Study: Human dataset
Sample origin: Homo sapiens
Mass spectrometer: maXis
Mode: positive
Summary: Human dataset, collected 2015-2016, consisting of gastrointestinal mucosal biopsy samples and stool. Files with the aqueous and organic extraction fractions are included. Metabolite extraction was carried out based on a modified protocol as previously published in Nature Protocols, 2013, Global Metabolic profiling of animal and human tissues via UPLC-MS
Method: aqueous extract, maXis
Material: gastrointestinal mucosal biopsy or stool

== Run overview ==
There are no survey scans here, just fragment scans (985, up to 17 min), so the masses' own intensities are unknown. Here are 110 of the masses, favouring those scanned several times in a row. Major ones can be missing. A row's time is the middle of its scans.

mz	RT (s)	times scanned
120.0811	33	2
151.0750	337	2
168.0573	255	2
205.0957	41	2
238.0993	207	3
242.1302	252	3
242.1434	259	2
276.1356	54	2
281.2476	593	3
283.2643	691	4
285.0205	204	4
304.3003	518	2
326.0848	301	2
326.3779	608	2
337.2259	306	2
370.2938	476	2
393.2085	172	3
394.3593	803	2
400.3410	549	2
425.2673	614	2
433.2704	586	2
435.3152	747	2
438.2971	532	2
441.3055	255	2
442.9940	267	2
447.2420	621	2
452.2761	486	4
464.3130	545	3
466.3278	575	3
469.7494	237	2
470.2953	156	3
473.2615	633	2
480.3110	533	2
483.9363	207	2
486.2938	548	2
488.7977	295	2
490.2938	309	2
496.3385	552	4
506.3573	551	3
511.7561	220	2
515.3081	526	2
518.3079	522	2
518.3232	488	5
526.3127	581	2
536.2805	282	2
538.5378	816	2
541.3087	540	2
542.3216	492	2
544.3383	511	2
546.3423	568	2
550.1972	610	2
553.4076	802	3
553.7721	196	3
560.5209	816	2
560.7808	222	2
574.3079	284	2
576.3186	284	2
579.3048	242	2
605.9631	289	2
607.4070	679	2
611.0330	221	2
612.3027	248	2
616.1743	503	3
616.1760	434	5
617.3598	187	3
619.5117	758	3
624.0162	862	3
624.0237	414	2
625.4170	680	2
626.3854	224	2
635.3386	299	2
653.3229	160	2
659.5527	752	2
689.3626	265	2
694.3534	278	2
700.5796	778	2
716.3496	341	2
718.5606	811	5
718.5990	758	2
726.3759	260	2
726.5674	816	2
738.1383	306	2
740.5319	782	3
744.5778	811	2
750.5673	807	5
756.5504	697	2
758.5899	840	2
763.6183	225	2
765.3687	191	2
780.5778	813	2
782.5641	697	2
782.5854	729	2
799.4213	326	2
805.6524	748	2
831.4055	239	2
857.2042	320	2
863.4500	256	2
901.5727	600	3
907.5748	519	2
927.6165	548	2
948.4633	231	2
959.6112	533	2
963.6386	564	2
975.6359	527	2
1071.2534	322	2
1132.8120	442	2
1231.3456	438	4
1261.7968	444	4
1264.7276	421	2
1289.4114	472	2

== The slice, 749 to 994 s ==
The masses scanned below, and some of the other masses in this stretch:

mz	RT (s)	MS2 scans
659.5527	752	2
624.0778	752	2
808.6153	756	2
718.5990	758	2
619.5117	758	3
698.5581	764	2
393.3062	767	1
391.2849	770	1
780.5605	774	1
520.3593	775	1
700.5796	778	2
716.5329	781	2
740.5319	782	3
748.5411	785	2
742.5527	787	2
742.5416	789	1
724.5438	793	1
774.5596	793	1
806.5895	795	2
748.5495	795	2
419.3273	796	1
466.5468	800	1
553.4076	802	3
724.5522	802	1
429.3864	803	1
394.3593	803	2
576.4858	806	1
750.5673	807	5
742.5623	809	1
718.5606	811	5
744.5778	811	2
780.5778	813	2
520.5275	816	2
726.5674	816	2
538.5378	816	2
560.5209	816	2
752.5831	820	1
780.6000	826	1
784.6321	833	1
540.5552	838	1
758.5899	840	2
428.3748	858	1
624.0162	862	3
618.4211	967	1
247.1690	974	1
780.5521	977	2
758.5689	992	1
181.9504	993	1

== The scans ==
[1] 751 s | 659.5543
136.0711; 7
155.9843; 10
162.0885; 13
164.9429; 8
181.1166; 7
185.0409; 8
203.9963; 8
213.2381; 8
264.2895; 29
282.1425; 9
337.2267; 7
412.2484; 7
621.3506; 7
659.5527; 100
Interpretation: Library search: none. Formula: undetermined.

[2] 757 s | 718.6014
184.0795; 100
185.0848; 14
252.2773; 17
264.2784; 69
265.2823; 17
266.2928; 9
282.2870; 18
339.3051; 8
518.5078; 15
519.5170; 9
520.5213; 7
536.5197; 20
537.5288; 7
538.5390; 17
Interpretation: Ion formula probably C44H80NO6+. This scan alone may not settle the call. Some main peaks are unassigned, so the spectrum may be mixed.

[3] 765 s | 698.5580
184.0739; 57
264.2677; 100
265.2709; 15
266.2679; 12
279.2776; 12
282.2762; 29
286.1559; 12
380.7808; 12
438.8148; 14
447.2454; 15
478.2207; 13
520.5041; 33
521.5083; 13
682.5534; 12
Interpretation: The fragments point to hexosylceramide: HexCer 18:1;O2/16:1, C40H75NO8, [M+H]+.
Peaks:
- 264.2677 C18H34N+
- 520.5041 C34H66NO2+ loss of C6H10O6

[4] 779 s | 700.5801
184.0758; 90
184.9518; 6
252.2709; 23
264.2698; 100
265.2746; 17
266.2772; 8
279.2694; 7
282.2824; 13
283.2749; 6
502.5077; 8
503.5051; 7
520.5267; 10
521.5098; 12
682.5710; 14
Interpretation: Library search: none. Formula candidates: C39H78N3O7+ 0.59. If C39H78N3O7+: assigned ions: 682.5710 C39H76N3O6+, 521.5098 C38H65+, 502.5077 C33H64N3+, 283.2749 C17H35N2O+, 279.2694 C19H35O+, 264.2698 C18H34N+, 184.0758 C12H10NO+. Neutral losses: H2O to 682.5710.

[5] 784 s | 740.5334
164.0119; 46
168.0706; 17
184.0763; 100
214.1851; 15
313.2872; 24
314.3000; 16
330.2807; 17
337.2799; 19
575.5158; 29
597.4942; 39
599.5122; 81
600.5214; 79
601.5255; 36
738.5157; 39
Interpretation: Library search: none. Formula: undetermined. Neutral losses: C2H8NO4P to 599.5122.

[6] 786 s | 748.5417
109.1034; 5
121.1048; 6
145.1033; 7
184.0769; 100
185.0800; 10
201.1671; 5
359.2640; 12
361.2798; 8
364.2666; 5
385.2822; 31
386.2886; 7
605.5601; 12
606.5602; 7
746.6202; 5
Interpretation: A weak lead: PS O-34:1, C40H78NO9P, [M+H]+. This scan alone may not settle the call. Estimated probability 0.63.
Peaks:
- 184.0769 C12H10NO+
- 364.2666 C18H38NO6+
- 386.2886 C21H40NO5+

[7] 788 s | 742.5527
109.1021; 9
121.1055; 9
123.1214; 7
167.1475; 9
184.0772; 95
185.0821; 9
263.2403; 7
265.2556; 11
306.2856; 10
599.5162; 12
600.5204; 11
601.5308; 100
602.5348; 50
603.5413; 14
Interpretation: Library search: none. Formula: undetermined. Neutral losses: C2H8NO4P to 601.5308. Fragments with one fitting formula: 109.1021 C8H13+.

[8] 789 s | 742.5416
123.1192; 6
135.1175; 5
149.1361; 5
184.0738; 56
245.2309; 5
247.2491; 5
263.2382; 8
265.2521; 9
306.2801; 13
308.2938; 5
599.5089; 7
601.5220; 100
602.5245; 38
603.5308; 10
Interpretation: Ion formula C41H77NO8P+; adduct and structure open. Estimated probability 0.99. Class: Glycerophospholipids.
Peaks:
- 135.1175 C10H15+
- 263.2382 C18H31O+
- 265.2521 C18H33O+
- 306.2801 C20H36NO+
- 308.2938 C20H38NO+
- 601.5220 C39H69O4+ loss of C2H8NO4P

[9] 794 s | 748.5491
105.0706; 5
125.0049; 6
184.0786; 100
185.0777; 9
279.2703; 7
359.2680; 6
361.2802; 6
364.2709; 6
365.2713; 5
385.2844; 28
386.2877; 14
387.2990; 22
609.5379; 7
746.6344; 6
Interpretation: Ion formula probably C40H79NO9P+. Some main peaks are unassigned, so the spectrum may be mixed.

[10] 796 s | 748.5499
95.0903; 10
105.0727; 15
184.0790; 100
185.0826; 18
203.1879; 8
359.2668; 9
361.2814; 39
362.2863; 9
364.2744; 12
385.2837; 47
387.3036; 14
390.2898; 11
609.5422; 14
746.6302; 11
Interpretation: Ion formula probably C40H79NO9P+. This scan alone may not settle the call.

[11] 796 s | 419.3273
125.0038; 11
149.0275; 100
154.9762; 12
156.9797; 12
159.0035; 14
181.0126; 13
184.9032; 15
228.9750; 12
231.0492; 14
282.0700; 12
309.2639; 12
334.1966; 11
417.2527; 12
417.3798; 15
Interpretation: Ion formula probably C28H44NaO+. This ion alone may not settle the call. Some main peaks are unassigned, so the spectrum may be mixed.

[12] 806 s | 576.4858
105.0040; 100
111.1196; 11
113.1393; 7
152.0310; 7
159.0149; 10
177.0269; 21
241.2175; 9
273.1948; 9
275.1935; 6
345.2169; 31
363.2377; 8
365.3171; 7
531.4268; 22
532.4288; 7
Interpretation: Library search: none. Formula: undetermined. Neutral losses: C2H7N to 531.4268.

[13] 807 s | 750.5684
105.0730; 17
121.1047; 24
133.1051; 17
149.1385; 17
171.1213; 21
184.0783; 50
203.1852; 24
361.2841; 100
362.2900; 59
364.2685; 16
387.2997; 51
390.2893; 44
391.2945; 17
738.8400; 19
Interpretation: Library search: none. Formula: undetermined. Fragments with one fitting formula: 149.1385 C5H17N4O+.

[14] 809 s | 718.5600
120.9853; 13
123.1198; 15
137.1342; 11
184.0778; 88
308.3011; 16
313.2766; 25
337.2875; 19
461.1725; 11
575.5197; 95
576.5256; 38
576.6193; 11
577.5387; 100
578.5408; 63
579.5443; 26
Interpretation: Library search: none. Formula: undetermined. Neutral losses: C2H8NO4P to 577.5387.

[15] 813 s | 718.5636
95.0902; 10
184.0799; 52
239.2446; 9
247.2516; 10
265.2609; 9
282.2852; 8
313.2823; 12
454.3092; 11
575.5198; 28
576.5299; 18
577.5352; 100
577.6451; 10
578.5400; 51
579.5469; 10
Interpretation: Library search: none. Formula: undetermined.

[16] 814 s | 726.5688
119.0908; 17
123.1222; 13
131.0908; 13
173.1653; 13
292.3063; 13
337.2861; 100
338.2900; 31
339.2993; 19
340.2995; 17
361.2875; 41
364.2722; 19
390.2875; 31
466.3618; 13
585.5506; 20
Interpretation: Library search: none. Formula: undetermined. Neutral losses: C2H8NO4P to 585.5506.

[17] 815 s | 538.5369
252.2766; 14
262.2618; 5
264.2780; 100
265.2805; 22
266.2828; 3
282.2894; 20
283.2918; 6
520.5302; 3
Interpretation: Ion formula probably C34H69N2O2+. What was isolated is the M+1 isotope of that ion.

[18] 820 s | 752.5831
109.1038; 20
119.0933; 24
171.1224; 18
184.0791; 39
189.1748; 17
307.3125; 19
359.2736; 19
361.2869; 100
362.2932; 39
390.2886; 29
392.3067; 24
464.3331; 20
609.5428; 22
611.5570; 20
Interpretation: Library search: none. Formula: undetermined.

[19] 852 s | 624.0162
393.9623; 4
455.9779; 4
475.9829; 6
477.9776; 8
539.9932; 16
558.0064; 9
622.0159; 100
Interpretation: Reads as inorganic or metal-containing ion. Estimated probability 0.80.

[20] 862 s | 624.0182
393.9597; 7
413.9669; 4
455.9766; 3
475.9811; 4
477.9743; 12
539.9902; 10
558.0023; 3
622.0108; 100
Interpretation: Reads as inorganic or metal-containing ion. Estimated probability 0.80.

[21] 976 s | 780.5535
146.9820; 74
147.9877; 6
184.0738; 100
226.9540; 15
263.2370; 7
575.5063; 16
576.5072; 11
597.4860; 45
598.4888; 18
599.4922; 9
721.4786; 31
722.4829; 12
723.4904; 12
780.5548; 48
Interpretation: Ion formula probably C42H80NNaO8P+. Estimated probability 0.62. Class: Glycerophospholipids.
Peaks:
- 146.9820 C2H5NaO4P+
- 263.2370 C18H31O+
- 721.4786 C39H71NaO8P+ loss of C3H9N
- 723.4904 C39H73NaO8P+ loss of C3H7N
- 780.5548 C42H80NNaO8P+ precursor

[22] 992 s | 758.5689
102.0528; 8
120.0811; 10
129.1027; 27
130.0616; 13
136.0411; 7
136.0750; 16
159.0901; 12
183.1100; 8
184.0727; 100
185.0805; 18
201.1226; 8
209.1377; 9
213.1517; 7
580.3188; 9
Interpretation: phosphatidylcholine; PC 34:2; C42H80NO8P; [M+H]+.
Peaks:
- 136.0750 C8H10NO+
- 184.0727 C5H15NO4P+
- 185.0805 C9H13O4+
- 209.1377 C9H21O5+

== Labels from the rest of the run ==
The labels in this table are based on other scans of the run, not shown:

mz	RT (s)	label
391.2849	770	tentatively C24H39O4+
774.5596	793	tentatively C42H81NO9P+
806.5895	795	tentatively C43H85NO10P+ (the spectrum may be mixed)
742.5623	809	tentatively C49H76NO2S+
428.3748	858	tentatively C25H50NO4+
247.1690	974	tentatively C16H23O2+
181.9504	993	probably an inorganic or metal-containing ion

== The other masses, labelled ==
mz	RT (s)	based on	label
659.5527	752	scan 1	unassigned
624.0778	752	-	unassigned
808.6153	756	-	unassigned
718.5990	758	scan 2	tentatively C44H80NO6+ (the spectrum may be mixed)
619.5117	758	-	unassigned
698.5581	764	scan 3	HexCer 18:1;O2/16:1, C40H75NO8 [M+H]+
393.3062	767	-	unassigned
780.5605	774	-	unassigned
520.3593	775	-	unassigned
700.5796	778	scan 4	unassigned
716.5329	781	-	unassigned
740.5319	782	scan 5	unassigned
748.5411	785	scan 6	tentatively PS O-34:1, C40H78NO9P [M+H]+
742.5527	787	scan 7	unassigned
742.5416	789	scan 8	C41H77NO8P+
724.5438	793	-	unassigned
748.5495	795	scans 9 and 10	tentatively C40H79NO9P+ (the spectrum may be mixed)
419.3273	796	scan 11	tentatively C28H44NaO+ (the spectrum may be mixed)
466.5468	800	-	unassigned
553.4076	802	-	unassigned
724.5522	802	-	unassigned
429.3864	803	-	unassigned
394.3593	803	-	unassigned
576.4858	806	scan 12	unassigned
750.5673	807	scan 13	unassigned
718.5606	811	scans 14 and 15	unassigned
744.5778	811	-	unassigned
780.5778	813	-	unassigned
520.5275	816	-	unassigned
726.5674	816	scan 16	unassigned
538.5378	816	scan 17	perhaps an isotope peak of C34H69N2O2+
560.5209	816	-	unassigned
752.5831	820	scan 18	unassigned
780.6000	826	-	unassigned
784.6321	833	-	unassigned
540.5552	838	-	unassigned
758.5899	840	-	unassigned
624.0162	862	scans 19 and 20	probably an inorganic or metal-containing ion
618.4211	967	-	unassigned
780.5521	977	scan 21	tentatively C42H80NNaO8P+
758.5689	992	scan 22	PC 34:2, C42H80NO8P [M+H]+